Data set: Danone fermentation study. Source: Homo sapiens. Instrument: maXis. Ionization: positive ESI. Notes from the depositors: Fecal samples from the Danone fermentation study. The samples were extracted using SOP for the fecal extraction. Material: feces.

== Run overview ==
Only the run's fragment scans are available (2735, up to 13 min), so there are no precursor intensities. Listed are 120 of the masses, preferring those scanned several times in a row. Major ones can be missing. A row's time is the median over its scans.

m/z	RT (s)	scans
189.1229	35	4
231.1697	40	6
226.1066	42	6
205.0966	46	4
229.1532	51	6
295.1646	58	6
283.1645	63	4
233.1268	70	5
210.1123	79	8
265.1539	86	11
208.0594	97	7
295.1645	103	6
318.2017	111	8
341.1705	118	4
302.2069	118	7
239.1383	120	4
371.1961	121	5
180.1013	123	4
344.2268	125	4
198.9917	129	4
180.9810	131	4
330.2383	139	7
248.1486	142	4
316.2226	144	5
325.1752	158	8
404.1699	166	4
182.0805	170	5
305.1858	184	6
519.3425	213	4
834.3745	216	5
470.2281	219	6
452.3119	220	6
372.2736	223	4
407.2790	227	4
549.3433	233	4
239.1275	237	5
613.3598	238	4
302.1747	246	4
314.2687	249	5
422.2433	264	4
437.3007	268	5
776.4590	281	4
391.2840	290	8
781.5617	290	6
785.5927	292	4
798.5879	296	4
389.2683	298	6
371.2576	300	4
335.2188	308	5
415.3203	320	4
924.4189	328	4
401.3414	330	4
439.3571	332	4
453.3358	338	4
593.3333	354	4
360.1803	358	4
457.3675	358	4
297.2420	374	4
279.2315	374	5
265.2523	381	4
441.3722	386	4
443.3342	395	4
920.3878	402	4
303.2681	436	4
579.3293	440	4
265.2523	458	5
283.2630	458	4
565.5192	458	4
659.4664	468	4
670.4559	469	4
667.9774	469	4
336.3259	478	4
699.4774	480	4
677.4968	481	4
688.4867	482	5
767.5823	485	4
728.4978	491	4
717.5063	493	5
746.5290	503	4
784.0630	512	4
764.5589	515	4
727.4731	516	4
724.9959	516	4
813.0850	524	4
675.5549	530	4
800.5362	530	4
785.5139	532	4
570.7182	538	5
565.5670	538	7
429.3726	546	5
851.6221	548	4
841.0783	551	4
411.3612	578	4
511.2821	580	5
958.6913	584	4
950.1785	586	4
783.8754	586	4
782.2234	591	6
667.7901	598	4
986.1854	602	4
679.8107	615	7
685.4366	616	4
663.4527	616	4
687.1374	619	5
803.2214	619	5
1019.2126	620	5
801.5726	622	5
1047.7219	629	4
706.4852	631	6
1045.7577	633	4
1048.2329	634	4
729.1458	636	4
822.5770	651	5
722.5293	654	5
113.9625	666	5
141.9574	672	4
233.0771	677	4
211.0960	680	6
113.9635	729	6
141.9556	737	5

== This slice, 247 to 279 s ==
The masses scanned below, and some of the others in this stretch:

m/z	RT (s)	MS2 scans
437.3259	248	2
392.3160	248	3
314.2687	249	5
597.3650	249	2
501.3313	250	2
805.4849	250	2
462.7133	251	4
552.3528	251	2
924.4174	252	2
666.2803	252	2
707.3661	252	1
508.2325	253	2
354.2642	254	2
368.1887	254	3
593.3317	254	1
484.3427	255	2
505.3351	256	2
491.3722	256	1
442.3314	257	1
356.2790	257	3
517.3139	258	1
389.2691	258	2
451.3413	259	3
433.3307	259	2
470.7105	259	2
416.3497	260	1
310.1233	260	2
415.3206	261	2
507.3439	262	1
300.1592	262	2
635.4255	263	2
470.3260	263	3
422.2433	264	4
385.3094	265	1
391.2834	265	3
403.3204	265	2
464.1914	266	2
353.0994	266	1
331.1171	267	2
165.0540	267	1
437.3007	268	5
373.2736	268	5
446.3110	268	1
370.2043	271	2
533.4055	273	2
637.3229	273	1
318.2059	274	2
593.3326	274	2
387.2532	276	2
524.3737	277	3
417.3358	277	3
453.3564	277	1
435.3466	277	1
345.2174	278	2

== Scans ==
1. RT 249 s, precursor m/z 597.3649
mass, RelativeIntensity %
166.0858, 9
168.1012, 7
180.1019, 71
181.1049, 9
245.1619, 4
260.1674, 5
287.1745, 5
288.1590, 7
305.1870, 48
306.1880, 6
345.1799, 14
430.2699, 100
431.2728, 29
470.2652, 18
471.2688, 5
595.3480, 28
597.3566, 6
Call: Likely Stercobilinogen, CCC1C(=O)NC(Cc2[nH]c(Cc3[nH]c(CC4NC(=O)C(C)C4CC)c(C)c3CCC(=O)O)c(CCC(=O)O)c2C)C1C (C33H48N4O6, [M+H]+). (p = 0.70).
Annotated peaks: 597.3566 = precursor; 470.2652 = C31H36NO3+; 345.1799 = C19H25N2O4+; 305.1870 = C20H23N3+•; 288.1590 = C17H22NO3+; 287.1745 = C17H23N2O2+; 180.1019 = C10H14NO2+; 168.1012 = C9H14NO2+; 166.0858 = C9H12NO2+
Ranked candidates for C33H48N4O6 [M+H]+: Stercobilinogen, CCC1C(=O)NC(Cc2[nH]c(Cc3[nH]c(CC4NC(=O)C(C)C4CC)c(C)c3CCC(=O)O)c(CCC(=O)O)c2C)C1C 0.70; something else 0.30

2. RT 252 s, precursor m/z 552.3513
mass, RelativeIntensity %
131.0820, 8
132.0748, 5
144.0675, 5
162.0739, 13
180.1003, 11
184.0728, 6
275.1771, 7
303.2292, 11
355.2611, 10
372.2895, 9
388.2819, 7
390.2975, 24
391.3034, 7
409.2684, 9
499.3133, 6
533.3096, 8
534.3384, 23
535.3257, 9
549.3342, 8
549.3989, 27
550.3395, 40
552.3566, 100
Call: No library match. No formula scored well. Mass differences fit H2O to 534.3384, C6H10O5 to 390.2975.

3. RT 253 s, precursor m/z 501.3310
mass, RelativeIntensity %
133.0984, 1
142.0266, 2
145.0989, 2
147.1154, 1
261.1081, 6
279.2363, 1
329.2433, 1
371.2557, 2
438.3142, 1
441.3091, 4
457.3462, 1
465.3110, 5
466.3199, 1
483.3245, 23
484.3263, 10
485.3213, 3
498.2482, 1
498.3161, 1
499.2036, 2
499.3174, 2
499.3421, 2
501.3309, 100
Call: Ion formula probably C29H45N2O5+.

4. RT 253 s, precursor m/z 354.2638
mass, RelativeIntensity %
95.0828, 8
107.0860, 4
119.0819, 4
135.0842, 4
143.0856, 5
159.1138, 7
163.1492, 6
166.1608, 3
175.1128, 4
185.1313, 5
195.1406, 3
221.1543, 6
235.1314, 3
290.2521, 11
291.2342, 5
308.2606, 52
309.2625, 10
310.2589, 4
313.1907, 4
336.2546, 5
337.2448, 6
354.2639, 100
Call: Ion formula probably C20H36NO4+.

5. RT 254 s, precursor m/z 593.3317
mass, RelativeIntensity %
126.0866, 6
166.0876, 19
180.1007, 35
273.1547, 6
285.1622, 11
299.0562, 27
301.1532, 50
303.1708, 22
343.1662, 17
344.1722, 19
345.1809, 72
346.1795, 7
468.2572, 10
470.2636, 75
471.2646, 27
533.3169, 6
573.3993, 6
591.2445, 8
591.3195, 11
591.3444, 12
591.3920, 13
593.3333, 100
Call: Ion C33H45N4O6+, likely [M+H]+ of C33H44N4O6; structure open. (p = 0.99). Class: Tetrapyrroles and derivatives.
Annotated peaks: 593.3333 = precursor; 346.1795 = C23H24NO2+; 345.1809 = C22H23N3O+•; 344.1722 = C19H24N2O4+•; 303.1708 = C20H21N3+•; 301.1532 = C17H21N2O3+; 285.1622 = C22H21+; 273.1547 = C11H21N4O4+; 180.1007 = C10H14NO2+
Ranked candidates for C33H44N4O6 [M+H]+: Urobilinogen, CCC1=C(C)C(Cc2[nH]c(Cc3[nH]c(CC4NC(=O)C(C)=C4CC)c(C)c3CCC(=O)O)c(CCC(=O)O)c2C)NC1=O 0.46; CCC1=C(C)C(Cc2[nH]c(Cc3[nH]c(CC4NC(=O)C(CC)=C4C)c(C)c3CCC(=O)O)c(CCC(=O)O)c2C)NC1=O 0.03; something else 0.51

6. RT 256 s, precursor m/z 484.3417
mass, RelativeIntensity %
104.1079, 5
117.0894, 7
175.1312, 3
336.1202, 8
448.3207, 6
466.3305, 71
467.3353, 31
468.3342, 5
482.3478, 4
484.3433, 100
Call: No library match. Candidate ion formulas, none certain: C30H46NO4+ 0.94. Assuming C30H46NO4+: fragments: 466.3305 C30H44NO3+, 175.1312 C9H19O3+, 117.0894 C6H13O2+. Mass differences fit H2O to 466.3305.

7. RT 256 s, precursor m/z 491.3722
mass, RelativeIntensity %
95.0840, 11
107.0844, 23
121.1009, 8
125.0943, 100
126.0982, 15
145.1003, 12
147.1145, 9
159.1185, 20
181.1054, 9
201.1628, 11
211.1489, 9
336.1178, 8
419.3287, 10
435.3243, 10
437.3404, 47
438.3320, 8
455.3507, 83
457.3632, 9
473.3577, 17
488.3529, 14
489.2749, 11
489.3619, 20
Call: The ion is C30H51O5+.

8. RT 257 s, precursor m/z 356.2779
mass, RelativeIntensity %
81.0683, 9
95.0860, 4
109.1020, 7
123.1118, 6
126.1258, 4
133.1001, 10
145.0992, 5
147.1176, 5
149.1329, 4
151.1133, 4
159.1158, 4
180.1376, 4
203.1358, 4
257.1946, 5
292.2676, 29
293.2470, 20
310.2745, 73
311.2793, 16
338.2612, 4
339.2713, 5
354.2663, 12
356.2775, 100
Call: The ion is C20H38NO4+. This scan alone may not settle the call.

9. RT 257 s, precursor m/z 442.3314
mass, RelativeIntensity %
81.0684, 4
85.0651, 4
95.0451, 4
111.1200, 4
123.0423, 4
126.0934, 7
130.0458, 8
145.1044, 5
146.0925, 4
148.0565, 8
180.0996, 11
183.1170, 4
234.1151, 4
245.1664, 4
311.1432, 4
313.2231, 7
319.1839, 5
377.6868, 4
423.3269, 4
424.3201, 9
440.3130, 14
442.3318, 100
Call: Ion formula probably C28H44NO3+.

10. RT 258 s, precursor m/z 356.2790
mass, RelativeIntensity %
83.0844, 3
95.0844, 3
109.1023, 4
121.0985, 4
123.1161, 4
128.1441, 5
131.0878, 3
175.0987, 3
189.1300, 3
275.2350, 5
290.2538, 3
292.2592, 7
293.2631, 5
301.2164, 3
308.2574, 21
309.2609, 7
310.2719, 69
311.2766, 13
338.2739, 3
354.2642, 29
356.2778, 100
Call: The ion is C20H38NO4+. (p = 0.97).
Annotated peaks: 356.2778 = precursor; 310.2719 = C19H36NO2+; 308.2574 = C19H34NO2+; 275.2350 = C19H31O+; 123.1161 = C9H15+; 95.0844 = C7H11+; 83.0844 = C6H11+

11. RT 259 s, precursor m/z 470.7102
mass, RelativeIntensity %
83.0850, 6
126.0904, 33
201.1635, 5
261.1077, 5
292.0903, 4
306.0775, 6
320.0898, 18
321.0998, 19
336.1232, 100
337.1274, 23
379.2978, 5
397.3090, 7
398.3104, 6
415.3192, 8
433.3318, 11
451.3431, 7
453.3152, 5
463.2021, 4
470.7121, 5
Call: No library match. No formula scored well. Small ions: 126.0904 C7H12NO+, 83.0850 C6H11+.

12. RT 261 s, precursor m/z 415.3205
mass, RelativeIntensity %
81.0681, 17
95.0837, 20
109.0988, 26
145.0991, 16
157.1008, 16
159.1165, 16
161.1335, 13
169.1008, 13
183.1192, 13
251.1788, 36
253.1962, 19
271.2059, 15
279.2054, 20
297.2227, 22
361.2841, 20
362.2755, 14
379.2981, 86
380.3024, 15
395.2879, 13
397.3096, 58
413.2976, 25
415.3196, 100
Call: The ion is C27H43O3+.

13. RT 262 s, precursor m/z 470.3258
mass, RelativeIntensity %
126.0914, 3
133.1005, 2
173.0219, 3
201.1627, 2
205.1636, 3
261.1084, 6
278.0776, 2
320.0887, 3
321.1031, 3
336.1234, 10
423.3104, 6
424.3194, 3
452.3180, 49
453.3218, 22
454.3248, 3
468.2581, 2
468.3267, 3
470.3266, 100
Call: Ion formula probably C29H44NO4+.

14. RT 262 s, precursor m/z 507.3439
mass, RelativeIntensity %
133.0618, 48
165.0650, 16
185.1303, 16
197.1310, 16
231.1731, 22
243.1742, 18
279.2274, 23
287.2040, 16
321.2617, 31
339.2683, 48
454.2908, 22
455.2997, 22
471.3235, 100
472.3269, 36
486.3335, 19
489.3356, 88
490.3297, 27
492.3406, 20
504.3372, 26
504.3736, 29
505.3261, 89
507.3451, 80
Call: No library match. No formula scored well.

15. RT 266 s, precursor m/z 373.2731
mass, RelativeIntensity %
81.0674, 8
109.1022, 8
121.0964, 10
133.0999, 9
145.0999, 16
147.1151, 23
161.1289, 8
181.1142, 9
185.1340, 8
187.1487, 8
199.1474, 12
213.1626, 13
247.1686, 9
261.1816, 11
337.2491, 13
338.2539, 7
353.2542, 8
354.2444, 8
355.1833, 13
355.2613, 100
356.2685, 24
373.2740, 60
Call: The ion is C24H37O3+. (p = 1.00). Class: Steroids and steroid derivatives.
Annotated peaks: 373.2740 = precursor; 356.2685 = C24H36O2+•; 355.2613 = C24H35O2+; 247.1686 = C16H23O2+; 213.1626 = C16H21+; 199.1474 = C15H19+; 147.1151 = C11H15+; 145.0999 = C11H13+; 133.0999 = C10H13+

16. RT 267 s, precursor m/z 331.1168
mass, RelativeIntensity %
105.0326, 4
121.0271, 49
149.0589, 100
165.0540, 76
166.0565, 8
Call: Ion C18H19O6+, likely [M+H]+ of C18H18O6; structure open. (p = 0.96). Class: Benzene and substituted derivatives.
Annotated peaks: 165.0540 = C9H9O3+; 149.0589 = C9H9O2+; 121.0271 = C7H5O2+; 105.0326 = C7H5O+
Ranked candidates for C18H18O6 [M+H]+: O=C(OCCOCCOC(=O)c1ccc(O)cc1)c1ccccc1 (in silico) 0.15; O=C(OCCOCCOC(=O)c1ccccc1O)c1ccccc1 (in silico) 0.03; something else 0.82

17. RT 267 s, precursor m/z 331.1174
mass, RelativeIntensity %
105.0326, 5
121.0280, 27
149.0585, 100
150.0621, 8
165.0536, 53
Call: Ion C18H19O6+, likely [M+H]+ of C18H18O6; structure open. (p = 0.98). Class: Benzene and substituted derivatives.
Annotated peaks: 165.0536 = C9H9O3+; 149.0585 = C9H9O2+; 121.0280 = C7H5O2+; 105.0326 = C7H5O+
Ranked candidates for C18H18O6 [M+H]+: O=C(OCCOCCOC(=O)c1ccc(O)cc1)c1ccccc1 (in silico) 0.17; O=C(OCCOCCOC(=O)c1ccccc1O)c1ccccc1 (in silico) 0.06; something else 0.77

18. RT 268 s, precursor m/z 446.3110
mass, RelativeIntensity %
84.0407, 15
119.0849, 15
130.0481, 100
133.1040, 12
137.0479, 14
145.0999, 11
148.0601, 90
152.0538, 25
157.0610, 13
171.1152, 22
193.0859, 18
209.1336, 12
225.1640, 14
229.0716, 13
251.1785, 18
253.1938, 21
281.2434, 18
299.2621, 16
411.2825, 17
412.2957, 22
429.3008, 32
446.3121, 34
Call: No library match. No formula scored well. Small ions: 145.0999 C11H13+, 119.0849 C9H11+.

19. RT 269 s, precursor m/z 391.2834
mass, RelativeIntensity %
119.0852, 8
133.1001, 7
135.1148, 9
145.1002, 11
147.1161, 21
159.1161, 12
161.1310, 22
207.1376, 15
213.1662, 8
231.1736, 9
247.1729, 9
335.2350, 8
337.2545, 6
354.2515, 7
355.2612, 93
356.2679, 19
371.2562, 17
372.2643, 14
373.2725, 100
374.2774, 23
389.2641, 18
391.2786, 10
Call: The ion is C24H39O4+. (p = 1.00). Class: Steroids and steroid derivatives.
Annotated peaks: 391.2786 = precursor; 373.2725 = C24H37O3+; 372.2643 = C24H36O3+•; 356.2679 = C24H36O2+•; 355.2612 = C24H35O2+; 231.1736 = C16H23O+; 207.1376 = C13H19O2+; 161.1310 = C12H17+; 159.1161 = C12H15+; 147.1161 = C11H15+; 145.1002 = C11H13+; 133.1001 = C10H13+; 119.0852 = C9H11+

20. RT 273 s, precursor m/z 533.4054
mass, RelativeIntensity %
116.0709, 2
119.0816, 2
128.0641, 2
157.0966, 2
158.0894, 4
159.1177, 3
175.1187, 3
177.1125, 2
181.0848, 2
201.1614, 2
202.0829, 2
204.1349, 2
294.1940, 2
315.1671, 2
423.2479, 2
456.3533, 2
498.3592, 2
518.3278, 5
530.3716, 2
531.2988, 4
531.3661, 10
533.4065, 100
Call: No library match. No formula scored well. Small ions: 157.0966 C7H13N2O2+.

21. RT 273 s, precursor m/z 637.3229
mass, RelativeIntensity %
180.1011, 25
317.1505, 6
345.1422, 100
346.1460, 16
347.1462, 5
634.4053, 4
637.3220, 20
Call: Ion formula probably C34H45N4O8+. (p = 0.64).
Annotated peaks: 637.3220 = precursor; 345.1422 = C18H21N2O5+; 180.1011 = C10H14NO2+

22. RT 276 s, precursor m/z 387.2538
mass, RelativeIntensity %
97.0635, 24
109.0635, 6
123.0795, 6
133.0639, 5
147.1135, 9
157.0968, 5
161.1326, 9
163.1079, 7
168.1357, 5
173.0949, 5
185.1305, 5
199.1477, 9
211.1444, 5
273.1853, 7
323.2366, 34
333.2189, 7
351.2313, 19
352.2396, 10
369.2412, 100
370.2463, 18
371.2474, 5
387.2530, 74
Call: Ion C24H35O4+, likely [M+H]+ of C24H34O4; structure open. (p = 0.94). Class: Steroids and steroid derivatives.
Annotated peaks: 387.2530 = precursor; 369.2412 = C24H33O3+; 351.2313 = C24H31O2+; 333.2189 = C24H29O+; 199.1477 = C15H19+; 185.1305 = C14H17+; 173.0949 = C12H13O+; 161.1326 = C12H17+; 133.0639 = C9H9O+; 123.0795 = C8H11O+; 109.0635 = C7H9O+; 97.0635 = C6H9O+
Ranked candidates for C24H34O4 [M+H]+: 3,12-Dioxochol-4-en-24-oic Acid, CC(CCC(=O)O)C1CCC2C3CCC4=CC(=O)CCC4(C)C3CC(=O)C12C 0.40; CC12CCC(=O)C=C1CCC1C2CCC2(C)C1C1CCC1C2(O)CCC(=O)O 0.03; something else 0.57

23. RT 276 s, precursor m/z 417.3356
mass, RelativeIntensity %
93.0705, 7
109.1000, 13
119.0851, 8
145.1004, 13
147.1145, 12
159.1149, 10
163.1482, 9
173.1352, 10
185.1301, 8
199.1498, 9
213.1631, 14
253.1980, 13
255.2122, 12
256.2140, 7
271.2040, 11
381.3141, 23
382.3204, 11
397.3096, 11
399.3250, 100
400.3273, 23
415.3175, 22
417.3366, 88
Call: The ion is C27H45O3+. (p = 1.00). Class: Steroids and steroid derivatives.
Annotated peaks: 417.3366 = precursor; 399.3250 = C27H43O2+; 381.3141 = C27H41O+; 271.2040 = C19H27O+; 213.1631 = C16H21+; 163.1482 = C12H19+; 145.1004 = C11H13+; 119.0851 = C9H11+; 109.1000 = C8H13+

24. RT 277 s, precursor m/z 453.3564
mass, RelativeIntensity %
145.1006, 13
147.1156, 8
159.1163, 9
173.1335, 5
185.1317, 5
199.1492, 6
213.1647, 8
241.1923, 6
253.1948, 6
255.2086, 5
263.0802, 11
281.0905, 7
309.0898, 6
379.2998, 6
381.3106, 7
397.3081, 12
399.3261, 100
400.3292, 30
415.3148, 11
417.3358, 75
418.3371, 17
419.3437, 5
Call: The ion is C27H49O5+.

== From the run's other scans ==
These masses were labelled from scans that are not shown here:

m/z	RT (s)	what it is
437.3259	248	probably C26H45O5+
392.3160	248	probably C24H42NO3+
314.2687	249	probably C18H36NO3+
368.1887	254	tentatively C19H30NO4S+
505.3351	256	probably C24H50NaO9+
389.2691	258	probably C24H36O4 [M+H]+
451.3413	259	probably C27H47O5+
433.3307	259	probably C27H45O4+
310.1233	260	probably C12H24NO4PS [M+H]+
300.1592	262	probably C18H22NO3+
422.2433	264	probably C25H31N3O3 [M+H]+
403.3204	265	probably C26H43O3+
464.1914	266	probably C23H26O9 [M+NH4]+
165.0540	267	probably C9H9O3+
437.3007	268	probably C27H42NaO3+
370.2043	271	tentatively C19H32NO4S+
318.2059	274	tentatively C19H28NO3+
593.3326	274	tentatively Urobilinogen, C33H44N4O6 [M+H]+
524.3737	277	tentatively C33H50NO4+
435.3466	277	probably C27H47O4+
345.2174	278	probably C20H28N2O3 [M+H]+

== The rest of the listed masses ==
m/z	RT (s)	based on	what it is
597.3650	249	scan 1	likely Stercobilinogen, C33H48N4O6 [M+H]+
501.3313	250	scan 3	tentatively C29H45N2O5+
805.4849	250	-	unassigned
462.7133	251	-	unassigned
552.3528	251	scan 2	unassigned
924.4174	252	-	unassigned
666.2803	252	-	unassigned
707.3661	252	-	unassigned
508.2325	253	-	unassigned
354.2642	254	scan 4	tentatively C20H36NO4+
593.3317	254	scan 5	probably C33H44N4O6 [M+H]+
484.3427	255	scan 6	unassigned
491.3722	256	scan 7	probably C30H51O5+
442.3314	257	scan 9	tentatively C28H44NO3+
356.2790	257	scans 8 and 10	probably C20H38NO4+
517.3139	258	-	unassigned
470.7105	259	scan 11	unassigned
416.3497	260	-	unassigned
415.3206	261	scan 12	probably C27H43O3+
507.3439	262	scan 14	unassigned
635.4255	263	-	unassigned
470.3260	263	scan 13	tentatively C29H44NO4+
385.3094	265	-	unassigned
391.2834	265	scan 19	C24H39O4+
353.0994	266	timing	probably [M+Na]+ of the molecule that gives 331.1171 (C18H18O6)
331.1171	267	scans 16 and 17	probably C18H18O6 [M+H]+
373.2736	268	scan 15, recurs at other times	C24H37O3+ (perhaps background, or a peak's tail)
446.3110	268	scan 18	unassigned
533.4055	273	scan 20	unassigned
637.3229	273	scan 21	tentatively C34H45N4O8+
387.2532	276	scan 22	probably C24H34O4 [M+H]+
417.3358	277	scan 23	C27H45O3+
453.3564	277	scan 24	probably C27H49O5+

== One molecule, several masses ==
- At 267 s, 2 masses probably come from one molecule, C18H18O6: 331.1171 [M+H]+ and 353.0994 [M+Na]+.